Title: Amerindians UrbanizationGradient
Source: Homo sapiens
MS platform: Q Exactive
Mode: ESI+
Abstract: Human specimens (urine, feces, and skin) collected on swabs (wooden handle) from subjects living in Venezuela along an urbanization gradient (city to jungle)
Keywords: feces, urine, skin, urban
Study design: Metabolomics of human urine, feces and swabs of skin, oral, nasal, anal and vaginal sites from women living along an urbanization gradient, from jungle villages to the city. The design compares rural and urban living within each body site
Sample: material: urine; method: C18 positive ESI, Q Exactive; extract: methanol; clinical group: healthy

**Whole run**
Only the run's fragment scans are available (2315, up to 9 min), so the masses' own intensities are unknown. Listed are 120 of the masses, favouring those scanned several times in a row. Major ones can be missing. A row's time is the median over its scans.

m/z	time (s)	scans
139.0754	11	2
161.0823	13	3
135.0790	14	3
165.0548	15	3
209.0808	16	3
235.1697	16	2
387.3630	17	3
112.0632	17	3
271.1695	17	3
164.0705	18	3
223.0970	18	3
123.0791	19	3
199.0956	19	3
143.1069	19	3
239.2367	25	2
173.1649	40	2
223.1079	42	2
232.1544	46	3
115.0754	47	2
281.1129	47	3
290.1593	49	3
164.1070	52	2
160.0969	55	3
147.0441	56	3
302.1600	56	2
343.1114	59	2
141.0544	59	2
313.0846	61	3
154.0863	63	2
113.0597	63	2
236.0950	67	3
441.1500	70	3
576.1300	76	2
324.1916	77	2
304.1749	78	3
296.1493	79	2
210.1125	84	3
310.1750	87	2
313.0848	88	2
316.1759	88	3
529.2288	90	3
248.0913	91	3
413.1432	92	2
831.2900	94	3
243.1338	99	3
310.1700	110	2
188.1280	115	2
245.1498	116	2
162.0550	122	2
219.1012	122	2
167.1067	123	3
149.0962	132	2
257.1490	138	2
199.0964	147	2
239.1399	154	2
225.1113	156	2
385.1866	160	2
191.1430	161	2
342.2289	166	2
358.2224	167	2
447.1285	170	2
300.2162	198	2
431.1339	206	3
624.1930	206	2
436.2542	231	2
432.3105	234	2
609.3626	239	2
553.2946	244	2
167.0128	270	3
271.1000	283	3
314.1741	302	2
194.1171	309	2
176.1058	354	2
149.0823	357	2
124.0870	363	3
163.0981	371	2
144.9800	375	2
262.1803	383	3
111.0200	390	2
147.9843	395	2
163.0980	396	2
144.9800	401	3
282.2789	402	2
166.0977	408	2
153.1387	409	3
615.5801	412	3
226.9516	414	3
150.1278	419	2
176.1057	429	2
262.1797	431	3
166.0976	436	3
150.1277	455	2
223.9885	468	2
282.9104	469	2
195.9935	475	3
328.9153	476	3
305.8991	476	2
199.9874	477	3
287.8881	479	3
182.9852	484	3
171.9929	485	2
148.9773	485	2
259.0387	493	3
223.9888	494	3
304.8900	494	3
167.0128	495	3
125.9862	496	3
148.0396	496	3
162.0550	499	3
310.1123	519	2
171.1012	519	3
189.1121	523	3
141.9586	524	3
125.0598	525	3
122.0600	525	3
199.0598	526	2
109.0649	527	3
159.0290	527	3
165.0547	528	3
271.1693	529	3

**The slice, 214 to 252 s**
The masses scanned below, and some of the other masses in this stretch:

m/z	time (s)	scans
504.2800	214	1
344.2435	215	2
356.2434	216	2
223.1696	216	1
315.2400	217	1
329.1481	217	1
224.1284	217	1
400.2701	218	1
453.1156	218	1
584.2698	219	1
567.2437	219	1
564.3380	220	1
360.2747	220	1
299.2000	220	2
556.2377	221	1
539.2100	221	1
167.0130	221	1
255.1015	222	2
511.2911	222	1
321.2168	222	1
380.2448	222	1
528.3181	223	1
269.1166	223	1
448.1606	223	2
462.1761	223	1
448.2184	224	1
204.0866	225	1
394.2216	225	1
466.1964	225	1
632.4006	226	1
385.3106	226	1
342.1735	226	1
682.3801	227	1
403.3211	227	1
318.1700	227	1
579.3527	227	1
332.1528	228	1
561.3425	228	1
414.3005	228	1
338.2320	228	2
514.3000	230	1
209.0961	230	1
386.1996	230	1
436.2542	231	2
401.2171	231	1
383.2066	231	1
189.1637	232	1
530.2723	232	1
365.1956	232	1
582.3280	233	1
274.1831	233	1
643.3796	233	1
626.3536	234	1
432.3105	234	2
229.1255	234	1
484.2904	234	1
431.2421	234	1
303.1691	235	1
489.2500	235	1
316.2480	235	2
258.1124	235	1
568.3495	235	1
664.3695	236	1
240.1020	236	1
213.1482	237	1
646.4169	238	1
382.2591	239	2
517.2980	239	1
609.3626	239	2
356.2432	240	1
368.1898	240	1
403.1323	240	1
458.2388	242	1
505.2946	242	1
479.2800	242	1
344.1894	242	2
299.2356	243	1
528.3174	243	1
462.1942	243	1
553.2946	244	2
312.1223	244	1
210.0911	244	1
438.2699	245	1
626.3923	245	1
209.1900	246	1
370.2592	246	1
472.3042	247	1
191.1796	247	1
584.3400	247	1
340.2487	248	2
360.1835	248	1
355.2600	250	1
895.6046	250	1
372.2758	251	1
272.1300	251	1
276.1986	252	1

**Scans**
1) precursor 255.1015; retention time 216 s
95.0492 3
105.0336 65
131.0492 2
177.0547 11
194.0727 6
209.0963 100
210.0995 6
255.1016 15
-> Ketoprofen, C16H14O3, [M+H]+, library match (level 2). SMILES CC(C(=O)O)c1cccc(C(=O)c2ccccc2)c1.
Assigned peaks:
  m/z 105.0336 C7H5O+ benzoyl
  m/z 131.0492 C9H7O+
  m/z 177.0547 C10H9O3+ (*C(=O)c1cccc(C(C)C(=O)O)c1)
  m/z 209.0963 C15H13O+
  m/z 255.1016 precursor

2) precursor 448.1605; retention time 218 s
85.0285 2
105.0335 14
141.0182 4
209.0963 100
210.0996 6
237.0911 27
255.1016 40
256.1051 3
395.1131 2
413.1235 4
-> [M+NH4]+ of C22H22O9; probably Ketoprofen glucuronide, CC(C(=O)OC1OC(C(=O)O)C(O)C(O)C1O)c1cccc(C(=O)c2ccccc2)c1 or a near isomer.
Assigned peaks:
  m/z 105.0335 C7H5O+
  m/z 209.0963 C15H13O+
  m/z 237.0911 C16H13O2+
  m/z 255.1016 C16H15O3+
  m/z 413.1235 C22H21O8+

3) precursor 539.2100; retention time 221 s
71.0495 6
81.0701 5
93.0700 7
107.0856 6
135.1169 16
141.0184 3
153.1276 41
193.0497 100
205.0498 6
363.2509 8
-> C26H35O12+; most likely C26H34O12 as [M+H]+. No structure assigned.
Assigned peaks:
  m/z 71.0495 C4H7O+
  m/z 81.0701 C6H9+
  m/z 93.0700 C7H9+
  m/z 107.0856 C8H11+
  m/z 135.1169 C10H15+
  m/z 153.1276 C10H17O+
  m/z 193.0497 C10H9O4+
  m/z 205.0498 C11H9O4+

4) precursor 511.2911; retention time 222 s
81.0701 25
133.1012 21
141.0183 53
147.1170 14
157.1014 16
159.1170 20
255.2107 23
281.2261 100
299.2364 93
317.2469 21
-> C27H43O9+; most likely C27H42O9 as [M+H]+. No structure assigned. Likely class: Steroids and steroid derivatives.
Assigned peaks:
  m/z 81.0701 C6H9+
  m/z 133.1012 C10H13+
  m/z 141.0183 C6H5O4+
  m/z 147.1170 C11H15+
  m/z 157.1014 C12H13+
  m/z 159.1170 C12H15+
  m/z 255.2107 C19H27+
  m/z 281.2261 C21H29+
  m/z 299.2364 C21H31O+
  m/z 317.2469 C21H33O2+

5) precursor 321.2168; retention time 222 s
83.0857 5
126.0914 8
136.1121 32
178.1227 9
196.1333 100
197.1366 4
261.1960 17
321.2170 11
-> Best ion formula, uncertain: C18H29N2O3+.
Assigned peaks:
  m/z 83.0857 C6H11+
  m/z 126.0914 C7H12NO+
  m/z 136.1121 C9H14N+
  m/z 178.1227 C11H16NO+
  m/z 196.1333 C11H18NO2+
  m/z 261.1960 C16H25N2O+
  m/z 321.2170 precursor

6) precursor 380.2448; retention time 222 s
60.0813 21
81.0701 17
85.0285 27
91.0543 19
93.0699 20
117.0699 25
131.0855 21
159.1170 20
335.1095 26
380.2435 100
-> [M+H]+ of CAR 14:4;O, C21H33NO5 (rule-based lipid annotation).
Assigned peaks:
  m/z 60.0813 C3H10N+
  m/z 81.0701 C6H9+
  m/z 85.0285 C4H5O2+
  m/z 91.0543 C7H7+
  m/z 93.0699 C7H9+
  m/z 117.0699 C9H9+
  m/z 131.0855 C10H11+
  m/z 159.1170 C12H15+
  m/z 380.2435 precursor

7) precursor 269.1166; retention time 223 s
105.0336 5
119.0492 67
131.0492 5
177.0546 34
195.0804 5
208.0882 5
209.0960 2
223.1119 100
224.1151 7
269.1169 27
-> The ion is C17H17O3+.
Assigned peaks:
  m/z 105.0336 C7H5O+
  m/z 119.0492 C8H7O+
  m/z 131.0492 C9H7O+
  m/z 177.0546 C10H9O3+
  m/z 195.0804 C14H11O+
  m/z 223.1119 C16H15O+
  m/z 269.1169 precursor

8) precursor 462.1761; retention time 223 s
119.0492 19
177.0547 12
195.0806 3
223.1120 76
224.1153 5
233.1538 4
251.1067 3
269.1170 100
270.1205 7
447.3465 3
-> C23H28NO9+; most likely C23H24O9 as [M+NH4]+. No structure assigned.
Assigned peaks:
  m/z 119.0492 C8H7O+
  m/z 177.0547 C10H9O3+
  m/z 223.1120 C16H15O+
  m/z 269.1170 C17H17O3+

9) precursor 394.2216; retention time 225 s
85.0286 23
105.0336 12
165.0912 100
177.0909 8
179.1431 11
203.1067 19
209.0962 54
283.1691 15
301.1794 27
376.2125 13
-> C21H32NO6+; most likely C21H31NO6 as [M+H]+. No structure assigned.
Assigned peaks:
  m/z 85.0286 C4H5O2+
  m/z 105.0336 C7H5O+
  m/z 165.0912 C10H13O2+
  m/z 177.0909 C11H13O2+
  m/z 179.1431 C12H19O+
  m/z 203.1067 C13H15O2+
  m/z 209.0962 C15H13O+
  m/z 283.1691 C19H23O2+
  m/z 301.1794 C19H25O3+
  m/z 376.2125 C21H30NO5+

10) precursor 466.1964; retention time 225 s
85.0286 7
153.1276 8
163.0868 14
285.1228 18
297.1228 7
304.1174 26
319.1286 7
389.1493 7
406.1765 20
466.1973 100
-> C25H28N3O6+; most likely C25H27N3O6 as [M+H]+. No structure assigned.
Assigned peaks:
  m/z 85.0286 C4H5O2+
  m/z 153.1276 C10H17O+
  m/z 163.0868 C9H11N2O+
  m/z 285.1228 C16H17N2O3+
  m/z 297.1228 C17H17N2O3+
  m/z 304.1174 C16H18NO5+
  m/z 319.1286 C16H19N2O5+
  m/z 389.1493 C23H21N2O4+
  m/z 406.1765 C23H24N3O4+
  m/z 466.1973 precursor
Structure candidates for C25H27N3O6 [M+H]+, most likely first:
  Uroerythrin, C=CC1=C(C)C(=O)N=C1C=c1[nH]c(=Cc2[nH]c(O)c(C)c2CCC(=O)O)c(CCC(=O)O)c1C 29%
  C=CC1=C(C)C(=Cc2[nH]c(C=C3NC(=O)C(C)=C3CCC(=O)O)c(CCC(=O)O)c2C)NC1=O 25%
  something else 46%

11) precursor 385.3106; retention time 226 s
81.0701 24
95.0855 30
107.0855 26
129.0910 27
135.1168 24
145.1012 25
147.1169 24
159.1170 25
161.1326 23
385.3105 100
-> The ion is C26H41O2+.
Assigned peaks:
  m/z 81.0701 C6H9+
  m/z 95.0855 C7H11+
  m/z 107.0855 C8H11+
  m/z 129.0910 C7H13O2+
  m/z 135.1168 C10H15+
  m/z 145.1012 C11H13+
  m/z 147.1169 C11H15+
  m/z 159.1170 C12H15+
  m/z 161.1326 C12H17+
  m/z 385.3105 precursor

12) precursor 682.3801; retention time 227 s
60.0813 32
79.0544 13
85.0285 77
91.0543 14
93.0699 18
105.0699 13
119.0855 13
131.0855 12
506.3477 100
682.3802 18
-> C35H56NO12+; most likely C35H55NO12 as [M+H]+. No structure assigned.
Assigned peaks:
  m/z 60.0813 C3H10N+
  m/z 79.0544 C6H7+
  m/z 85.0285 C4H5O2+
  m/z 91.0543 C7H7+
  m/z 93.0699 C7H9+
  m/z 105.0699 C8H9+
  m/z 119.0855 C9H11+
  m/z 131.0855 C10H11+
  m/z 506.3477 C29H48NO6+
  m/z 682.3802 precursor

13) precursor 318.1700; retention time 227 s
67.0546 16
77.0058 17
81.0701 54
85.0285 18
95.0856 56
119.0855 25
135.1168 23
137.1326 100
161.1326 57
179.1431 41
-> Formula candidates: C18H24NO4+ 0.87. Assuming C18H24NO4+: peaks explained: 179.1431 C12H19O+, 161.1326 C12H17+, 137.1326 C10H17+, 135.1168 C10H15+, 119.0855 C9H11+, 95.0856 C7H11+, 85.0285 C4H5O2+, 81.0701 C6H9+, 67.0546 C5H7+. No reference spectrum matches.

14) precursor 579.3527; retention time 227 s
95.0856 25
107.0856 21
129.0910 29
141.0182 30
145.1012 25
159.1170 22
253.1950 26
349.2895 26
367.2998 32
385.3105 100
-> The ion is C32H51O9+.
Assigned peaks:
  m/z 95.0856 C7H11+
  m/z 107.0856 C8H11+
  m/z 129.0910 C7H13O2+
  m/z 141.0182 C6H5O4+
  m/z 145.1012 C11H13+
  m/z 159.1170 C12H15+
  m/z 253.1950 C19H25+
  m/z 349.2895 C26H37+
  m/z 367.2998 C26H39O+
  m/z 385.3105 C26H41O2+

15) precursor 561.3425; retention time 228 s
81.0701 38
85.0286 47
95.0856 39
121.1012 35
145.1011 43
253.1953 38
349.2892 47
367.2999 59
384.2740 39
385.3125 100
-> C32H49O8+; most likely C32H52O10 as [M+H-2H2O]+. No structure assigned.
Assigned peaks:
  m/z 81.0701 C6H9+
  m/z 85.0286 C4H5O2+
  m/z 95.0856 C7H11+
  m/z 121.1012 C9H13+
  m/z 145.1011 C11H13+
  m/z 253.1953 C19H25+
  m/z 349.2892 C26H37+
  m/z 367.2999 C26H39O+

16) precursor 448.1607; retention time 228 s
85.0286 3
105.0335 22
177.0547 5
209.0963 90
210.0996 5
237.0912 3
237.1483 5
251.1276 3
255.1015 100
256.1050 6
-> [M+NH4]+ of C22H22O9; probably Ketoprofen glucuronide, CC(C(=O)OC1OC(C(=O)O)C(O)C(O)C1O)c1cccc(C(=O)c2ccccc2)c1 or a near isomer. Likely class: Benzene and substituted derivatives.
Assigned peaks:
  m/z 105.0335 C7H5O+
  m/z 177.0547 C10H9O3+
  m/z 209.0963 C15H13O+
  m/z 237.1483 C14H21O3+
  m/z 255.1015 C16H15O3+

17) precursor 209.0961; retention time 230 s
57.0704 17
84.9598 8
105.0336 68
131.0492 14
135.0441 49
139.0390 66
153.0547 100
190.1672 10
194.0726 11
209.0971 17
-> The ion is C15H13O+. A better scan would help confirm this.

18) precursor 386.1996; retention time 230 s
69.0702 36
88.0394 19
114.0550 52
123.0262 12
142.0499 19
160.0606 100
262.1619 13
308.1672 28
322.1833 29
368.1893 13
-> Best ion formula, uncertain: C19H32NO5S+.
Assigned peaks:
  m/z 69.0702 C5H9+
  m/z 88.0394 C3H6NO2+
  m/z 114.0550 C5H8NO2+
  m/z 123.0262 C7H7S+
  m/z 142.0499 C6H8NO3+
  m/z 160.0606 C6H10NO4+
  m/z 262.1619 C16H24NS+
  m/z 308.1672 C17H26NO2S+
  m/z 322.1833 C18H28NO2S+
  m/z 368.1893 C19H30NO4S+

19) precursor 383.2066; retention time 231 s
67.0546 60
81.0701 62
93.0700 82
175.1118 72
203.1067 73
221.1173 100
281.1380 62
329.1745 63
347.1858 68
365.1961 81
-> The ion is C20H31O7+.
Assigned peaks:
  m/z 67.0546 C5H7+
  m/z 81.0701 C6H9+
  m/z 93.0700 C7H9+
  m/z 175.1118 C12H15O+
  m/z 203.1067 C13H15O2+
  m/z 221.1173 C13H17O3+
  m/z 281.1380 C15H21O5+
  m/z 329.1745 C20H25O4+
  m/z 347.1858 C20H27O5+
  m/z 365.1961 C20H29O6+

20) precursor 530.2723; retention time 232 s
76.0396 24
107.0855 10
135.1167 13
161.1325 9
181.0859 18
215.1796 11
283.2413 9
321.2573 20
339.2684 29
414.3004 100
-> Small ions: 161.1325 C12H17+, 135.1167 C10H15+, 107.0855 C8H11+, 76.0396 C2H6NO2+. Formula candidates: C29H40NO8+ 0.12; C27H41NNaO8+ 0.08. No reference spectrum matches.

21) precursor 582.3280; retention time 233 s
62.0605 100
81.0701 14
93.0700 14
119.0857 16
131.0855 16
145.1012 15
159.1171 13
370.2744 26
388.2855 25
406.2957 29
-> Neutral losses: C6H8O6 to 406.2957. Formula candidates: C30H48NO10+ 0.70. Assuming C30H48NO10+: fragment formulas: 406.2957 C24H40NO4+, 388.2855 C24H38NO3+, 370.2744 C24H36NO2+, 159.1171 C12H15+, 145.1012 C11H13+, 131.0855 C10H11+, 119.0857 C9H11+, 93.0700 C7H9+, 81.0701 C6H9+. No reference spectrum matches.

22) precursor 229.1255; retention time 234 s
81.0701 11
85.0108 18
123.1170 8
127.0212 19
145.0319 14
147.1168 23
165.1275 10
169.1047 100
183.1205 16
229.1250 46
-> Best ion formula, uncertain: C12H21O2S+.
Assigned peaks:
  m/z 81.0701 C6H9+
  m/z 85.0108 C4H5S+
  m/z 123.1170 C9H15+
  m/z 127.0212 C6H7OS+
  m/z 145.0319 C6H9O2S+
  m/z 147.1168 C11H15+
  m/z 165.1275 C11H17O+
  m/z 169.1047 C10H17S+
  m/z 183.1205 C11H19S+
  m/z 229.1250 precursor

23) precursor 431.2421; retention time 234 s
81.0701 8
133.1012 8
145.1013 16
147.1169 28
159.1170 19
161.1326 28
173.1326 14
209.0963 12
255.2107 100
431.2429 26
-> [M+H-2H2O]+ of C25H38O8; probably Androsterone glucuronide, CC12CCC3C(CCC4CC(OC5OC(C(=O)O)C(O)C(O)C5O)CCC43C)C1CCC2=O or a near isomer.
Assigned peaks:
  m/z 81.0701 C6H9+
  m/z 133.1012 C10H13+
  m/z 145.1013 C11H13+
  m/z 147.1169 C11H15+
  m/z 159.1170 C12H15+
  m/z 161.1326 C12H17+
  m/z 173.1326 C13H17+
  m/z 209.0963 C15H13O+
  m/z 255.2107 C19H27+
  m/z 431.2429 precursor

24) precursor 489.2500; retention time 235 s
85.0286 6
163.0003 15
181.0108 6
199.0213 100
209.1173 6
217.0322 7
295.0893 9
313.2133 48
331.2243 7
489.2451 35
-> Small ions: 85.0286 C4H5O2+. Formula: undetermined. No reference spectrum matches.

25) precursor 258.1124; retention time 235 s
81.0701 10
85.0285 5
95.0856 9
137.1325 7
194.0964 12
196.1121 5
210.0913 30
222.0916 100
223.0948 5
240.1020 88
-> Level 3: C15H15NO3 | [M+H]+ | 3-Hydroxymethylmefenamic acid or isomer | Cc1c(CO)cccc1Nc1ccccc1C(=O)O.
Assigned peaks:
  m/z 194.0964 C14H12N+
  m/z 196.1121 C14H14N+
  m/z 210.0913 C14H12NO+
  m/z 222.0916 C15H12NO+
  m/z 240.1020 C15H14NO2+

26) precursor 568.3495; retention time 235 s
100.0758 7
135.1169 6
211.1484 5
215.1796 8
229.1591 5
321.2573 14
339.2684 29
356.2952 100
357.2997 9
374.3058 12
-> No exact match. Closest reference: a known compound, CC(CCC(=O)O)C1CCC2C3CCC4CC(OC5OC(C(=O)O)C(O)C(O)C5O)CCC4(C)C3CC(O)C12C ([M+H]+ 569.3320), shifted by -0.9840 (+HN -O). That gives C30H49NO9 ([M+H]+). Treat the relationship as a lead only.
Assigned peaks:
  m/z 135.1169 C10H15+
  m/z 211.1484 C16H19+
  m/z 215.1796 C16H23+
  m/z 229.1591 C16H21O+
  m/z 339.2684 C24H35O+
  m/z 356.2952 C24H38NO+

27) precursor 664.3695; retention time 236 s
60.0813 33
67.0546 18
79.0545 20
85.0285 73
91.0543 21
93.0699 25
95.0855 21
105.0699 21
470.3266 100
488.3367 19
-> C35H54NO11+; most likely C35H53NO11 as [M+H]+. No structure assigned.
Assigned peaks:
  m/z 60.0813 C3H10N+
  m/z 67.0546 C5H7+
  m/z 79.0545 C6H7+
  m/z 85.0285 C4H5O2+
  m/z 91.0543 C7H7+
  m/z 93.0699 C7H9+
  m/z 95.0855 C7H11+
  m/z 105.0699 C8H9+
  m/z 470.3266 C29H44NO4+
  m/z 488.3367 C29H46NO5+

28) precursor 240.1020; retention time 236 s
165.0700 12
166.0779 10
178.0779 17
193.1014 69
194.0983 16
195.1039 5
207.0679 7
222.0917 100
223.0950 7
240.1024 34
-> Appears at about the same time as scan 25, and together they fit one molecule, C15H15NO3, as [M+H]+ there and [M+H-H2O]+ here. That would make the ion C15H14NO2+.
Assigned peaks:
  m/z 165.0700 C13H9+
  m/z 166.0779 C13H10+•
  m/z 178.0779 C14H10+•
  m/z 222.0917 C15H12NO+
  m/z 240.1024 precursor

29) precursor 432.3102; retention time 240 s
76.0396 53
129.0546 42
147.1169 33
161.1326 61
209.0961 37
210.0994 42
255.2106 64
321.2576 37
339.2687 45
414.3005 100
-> The ion is C26H42NO4+. Likely class: Steroids and steroid derivatives.
Assigned peaks:
  m/z 76.0396 C2H6NO2+
  m/z 129.0546 C6H9O3+
  m/z 147.1169 C11H15+
  m/z 161.1326 C12H17+
  m/z 209.0961 C15H13O+
  m/z 255.2106 C19H27+
  m/z 321.2576 C24H33+
  m/z 339.2687 C24H35O+
  m/z 414.3005 C26H40NO3+

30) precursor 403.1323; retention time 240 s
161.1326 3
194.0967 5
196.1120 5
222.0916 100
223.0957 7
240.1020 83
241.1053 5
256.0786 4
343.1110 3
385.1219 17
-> Neutral losses: H2O to 385.1219. Formula candidates: C20H23N2O5S+ 0.81. Top candidate: [M+H]+ of C20H22N2O5S. Assuming C20H23N2O5S+: assigned product ions: 385.1219 C20H21N2O4S+, 240.1020 C15H14NO2+, 222.0916 C15H12NO+, 196.1120 C14H14N+, 194.0967 C14H12N+. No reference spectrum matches.

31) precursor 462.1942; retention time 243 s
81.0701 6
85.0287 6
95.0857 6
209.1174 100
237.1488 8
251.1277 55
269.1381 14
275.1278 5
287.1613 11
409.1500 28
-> C20H32NO11+; most likely C20H28O11 as [M+NH4]+. No structure assigned.
Assigned peaks:
  m/z 81.0701 C6H9+
  m/z 85.0287 C4H5O2+
  m/z 95.0857 C7H11+
  m/z 209.1174 C12H17O3+
  m/z 237.1488 C14H21O3+
  m/z 251.1277 C14H19O4+
  m/z 269.1381 C14H21O5+
  m/z 409.1500 C20H25O9+

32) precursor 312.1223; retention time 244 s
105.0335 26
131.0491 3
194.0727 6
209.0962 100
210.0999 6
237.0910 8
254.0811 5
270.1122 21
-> C18H18NO4+; most likely C18H17NO4 as [M+H]+. No structure assigned.
Assigned peaks:
  m/z 105.0335 C7H5O+
  m/z 209.0962 C15H13O+
  m/z 237.0910 C16H13O2+
  m/z 254.0811 C15H12NO3+
  m/z 270.1122 C16H16NO3+
Structure candidates for C18H17NO4 [M+H]+, most likely first:
  2-[[(2R)-2-(3-benzoylphenyl)propanoyl]amino]acetic acid, CC(C(=O)NCC(=O)O)c1cccc(C(=O)c2ccccc2)c1 26%
  something else 74%

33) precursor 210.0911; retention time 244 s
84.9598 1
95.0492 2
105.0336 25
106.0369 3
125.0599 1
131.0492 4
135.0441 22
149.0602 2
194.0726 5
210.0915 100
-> Best ion formula, uncertain: C14H12NO+.
Assigned peaks:
  m/z 95.0492 C6H7O+
  m/z 105.0336 C7H5O+
  m/z 131.0492 C9H7O+
  m/z 194.0726 C14H10O+•
  m/z 210.0915 precursor

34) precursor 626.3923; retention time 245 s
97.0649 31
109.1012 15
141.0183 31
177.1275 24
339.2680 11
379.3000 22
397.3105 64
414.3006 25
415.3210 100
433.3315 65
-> The ion is C33H56NO10+.
Assigned peaks:
  m/z 97.0649 C6H9O+
  m/z 109.1012 C8H13+
  m/z 141.0183 C6H5O4+
  m/z 177.1275 C12H17O+
  m/z 339.2680 C24H35O+
  m/z 397.3105 C27H41O2+
  m/z 414.3006 C26H40NO3+
  m/z 415.3210 C27H43O3+
  m/z 433.3315 C27H45O4+

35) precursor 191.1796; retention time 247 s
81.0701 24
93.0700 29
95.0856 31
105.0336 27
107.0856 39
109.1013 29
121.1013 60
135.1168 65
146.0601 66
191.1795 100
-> The ion is C14H23+.
Assigned peaks:
  m/z 81.0701 C6H9+
  m/z 93.0700 C7H9+
  m/z 95.0856 C7H11+
  m/z 107.0856 C8H11+
  m/z 109.1013 C8H13+
  m/z 121.1013 C9H13+
  m/z 135.1168 C10H15+
  m/z 191.1795 precursor

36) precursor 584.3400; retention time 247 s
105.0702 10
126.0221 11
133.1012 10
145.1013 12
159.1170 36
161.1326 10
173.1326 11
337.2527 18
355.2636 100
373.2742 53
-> C30H50NO10+; most likely C30H46O10 as [M+NH4]+. No structure assigned. Likely class: Steroids and steroid derivatives.
Assigned peaks:
  m/z 105.0702 C8H9+
  m/z 133.1012 C10H13+
  m/z 145.1013 C11H13+
  m/z 159.1170 C12H15+
  m/z 161.1326 C12H17+
  m/z 173.1326 C13H17+
  m/z 355.2636 C24H35O2+
  m/z 373.2742 C24H37O3+

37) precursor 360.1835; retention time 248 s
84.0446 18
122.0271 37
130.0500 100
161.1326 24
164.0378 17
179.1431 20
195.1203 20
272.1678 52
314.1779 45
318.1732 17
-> C17H30NO5S+; most likely C17H29NO5S as [M+H]+. No structure assigned.
Assigned peaks:
  m/z 84.0446 C4H6NO+
  m/z 122.0271 C3H8NO2S+
  m/z 130.0500 C5H8NO3+
  m/z 161.1326 C12H17+
  m/z 164.0378 C5H10NO3S+
  m/z 179.1431 C12H19O+
  m/z 195.1203 C12H19S+
  m/z 272.1678 C14H26NO2S+
  m/z 314.1779 C16H28NO3S+
  m/z 318.1732 C15H28NO4S+

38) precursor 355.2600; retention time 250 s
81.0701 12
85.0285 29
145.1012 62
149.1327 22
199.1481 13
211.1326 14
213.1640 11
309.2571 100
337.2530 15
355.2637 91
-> Small ions: 149.1327 C11H17+, 145.1012 C11H13+, 85.0285 C4H5O2+, 81.0701 C6H9+. Formula: undetermined. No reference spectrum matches.

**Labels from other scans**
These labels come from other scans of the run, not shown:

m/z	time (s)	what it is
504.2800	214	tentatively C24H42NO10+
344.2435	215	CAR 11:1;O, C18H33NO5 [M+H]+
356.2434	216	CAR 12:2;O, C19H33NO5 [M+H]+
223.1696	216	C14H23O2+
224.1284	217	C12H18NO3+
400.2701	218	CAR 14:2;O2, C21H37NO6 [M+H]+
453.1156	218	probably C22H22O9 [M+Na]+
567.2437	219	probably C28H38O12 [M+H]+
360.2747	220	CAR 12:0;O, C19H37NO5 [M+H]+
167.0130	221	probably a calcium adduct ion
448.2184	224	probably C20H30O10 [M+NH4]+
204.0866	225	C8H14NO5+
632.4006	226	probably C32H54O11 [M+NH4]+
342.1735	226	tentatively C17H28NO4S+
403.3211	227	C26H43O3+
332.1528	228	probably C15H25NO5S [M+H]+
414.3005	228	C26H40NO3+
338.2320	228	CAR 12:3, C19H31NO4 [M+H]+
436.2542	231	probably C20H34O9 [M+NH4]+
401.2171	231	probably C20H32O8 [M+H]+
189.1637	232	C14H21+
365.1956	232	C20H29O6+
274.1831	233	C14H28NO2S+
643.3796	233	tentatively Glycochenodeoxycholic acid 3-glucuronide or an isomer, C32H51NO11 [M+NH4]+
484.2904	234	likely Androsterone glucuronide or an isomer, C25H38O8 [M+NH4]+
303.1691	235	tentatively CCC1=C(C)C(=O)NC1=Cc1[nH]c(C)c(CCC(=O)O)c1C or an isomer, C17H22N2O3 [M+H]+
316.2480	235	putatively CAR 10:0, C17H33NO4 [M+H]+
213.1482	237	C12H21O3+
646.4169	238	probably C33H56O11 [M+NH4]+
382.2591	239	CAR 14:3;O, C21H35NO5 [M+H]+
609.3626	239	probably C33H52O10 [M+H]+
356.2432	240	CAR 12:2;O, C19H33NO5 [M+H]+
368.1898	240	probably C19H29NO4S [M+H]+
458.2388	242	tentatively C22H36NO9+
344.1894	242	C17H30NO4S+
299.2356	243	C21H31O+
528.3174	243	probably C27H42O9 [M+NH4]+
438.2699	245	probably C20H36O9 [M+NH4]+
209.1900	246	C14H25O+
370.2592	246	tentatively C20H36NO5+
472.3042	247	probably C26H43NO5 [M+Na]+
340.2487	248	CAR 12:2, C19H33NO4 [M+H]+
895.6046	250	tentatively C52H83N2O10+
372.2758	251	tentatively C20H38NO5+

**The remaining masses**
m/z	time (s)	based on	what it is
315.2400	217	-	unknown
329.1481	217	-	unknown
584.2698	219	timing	probably [M+NH4]+ of the molecule that gives 567.2437 (C28H38O12)
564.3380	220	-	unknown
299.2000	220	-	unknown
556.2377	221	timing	probably [M+NH4]+ of the molecule that gives 539.2100 (C26H34O12)
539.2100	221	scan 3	probably C26H34O12 [M+H]+
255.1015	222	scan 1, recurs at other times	putatively Ketoprofen, C16H14O3 [M+H]+ (perhaps background, or a peak's tail)
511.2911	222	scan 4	probably C27H42O9 [M+H]+
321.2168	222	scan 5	tentatively C18H29N2O3+
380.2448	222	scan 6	CAR 14:4;O, C21H33NO5 [M+H]+
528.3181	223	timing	probably [M+NH4]+ of the molecule that gives 511.2911 (C27H42O9)
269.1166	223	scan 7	C17H17O3+
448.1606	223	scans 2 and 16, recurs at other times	likely Ketoprofen glucuronide or an isomer, C22H22O9 [M+NH4]+ (perhaps background, or a peak's tail)
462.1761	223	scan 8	probably C23H24O9 [M+NH4]+
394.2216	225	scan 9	probably C21H31NO6 [M+H]+
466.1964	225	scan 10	probably C25H27N3O6 [M+H]+
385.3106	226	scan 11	C26H41O2+
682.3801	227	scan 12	probably C35H55NO12 [M+H]+
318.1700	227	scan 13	unknown
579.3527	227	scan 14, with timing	probably [M+H-2H2O]+ of the molecule that gives 632.4006 (C32H54O11)
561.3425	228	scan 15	probably C32H52O10 [M+H-2H2O]+
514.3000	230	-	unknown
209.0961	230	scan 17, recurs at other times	probably C15H13O+ (perhaps background, or a peak's tail)
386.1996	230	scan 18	tentatively C19H32NO5S+
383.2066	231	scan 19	C20H31O7+
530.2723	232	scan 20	unknown
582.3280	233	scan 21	unknown
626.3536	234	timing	probably [M+H]+ of the molecule that gives 643.3796 (tentatively Glycochenodeoxycholic acid 3-glucuronide or an isomer)
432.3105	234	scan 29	C26H42NO4+
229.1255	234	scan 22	tentatively C12H21O2S+
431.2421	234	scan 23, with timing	probably [M+H-2H2O]+ of the molecule that gives 484.2904 (likely Androsterone glucuronide or an isomer)
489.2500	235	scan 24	unknown
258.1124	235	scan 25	tentatively 3-Hydroxymethylmefenamic acid or an isomer, C15H15NO3 [M+H]+
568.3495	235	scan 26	probably C30H49NO9 [M+H]+
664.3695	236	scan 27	probably C35H53NO11 [M+H]+
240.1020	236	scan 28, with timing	probably [M+H-H2O]+ of the molecule that gives 258.1124 (tentatively 3-Hydroxymethylmefenamic acid or an isomer)
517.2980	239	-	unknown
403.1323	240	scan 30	unknown
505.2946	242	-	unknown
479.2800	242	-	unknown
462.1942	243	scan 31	probably C20H28O11 [M+NH4]+
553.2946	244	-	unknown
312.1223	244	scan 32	probably C18H17NO4 [M+H]+
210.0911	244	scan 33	tentatively C14H12NO+
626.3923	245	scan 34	C33H56NO10+
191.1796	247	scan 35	C14H23+
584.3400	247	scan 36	probably C30H46O10 [M+NH4]+
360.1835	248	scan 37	probably C17H29NO5S [M+H]+
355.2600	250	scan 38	unknown
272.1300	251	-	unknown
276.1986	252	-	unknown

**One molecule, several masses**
- At 219 s, 2 masses probably come from one molecule, C28H38O12: 567.2437 [M+H]+ and 584.2698 [M+NH4]+.
- At 221 s, 2 masses probably come from one molecule, C26H34O12: 539.2100 [M+H]+ and 556.2377 [M+NH4]+.
- At 222 s, 2 masses probably come from one molecule, C27H42O9: 511.2911 [M+H]+ and 528.3181 [M+NH4]+.
- At 226 s, 2 masses probably come from one molecule, C32H54O11: 632.4006 [M+NH4]+ and 579.3527 [M+H-2H2O]+.
- At 233 s, 2 masses probably come from one molecule, tentatively Glycochenodeoxycholic acid 3-glucuronide or an isomer (C32H51NO11): 643.3796 [M+NH4]+ and 626.3536 [M+H]+.
- At 234 s, 2 masses probably come from one molecule, likely Androsterone glucuronide or an isomer (C25H38O8): 484.2904 [M+NH4]+ and 431.2421 [M+H-2H2O]+.
- At 235 s, 2 masses probably come from one molecule, tentatively 3-Hydroxymethylmefenamic acid or an isomer (C15H15NO3): 258.1124 [M+H]+ and 240.1020 [M+H-H2O]+.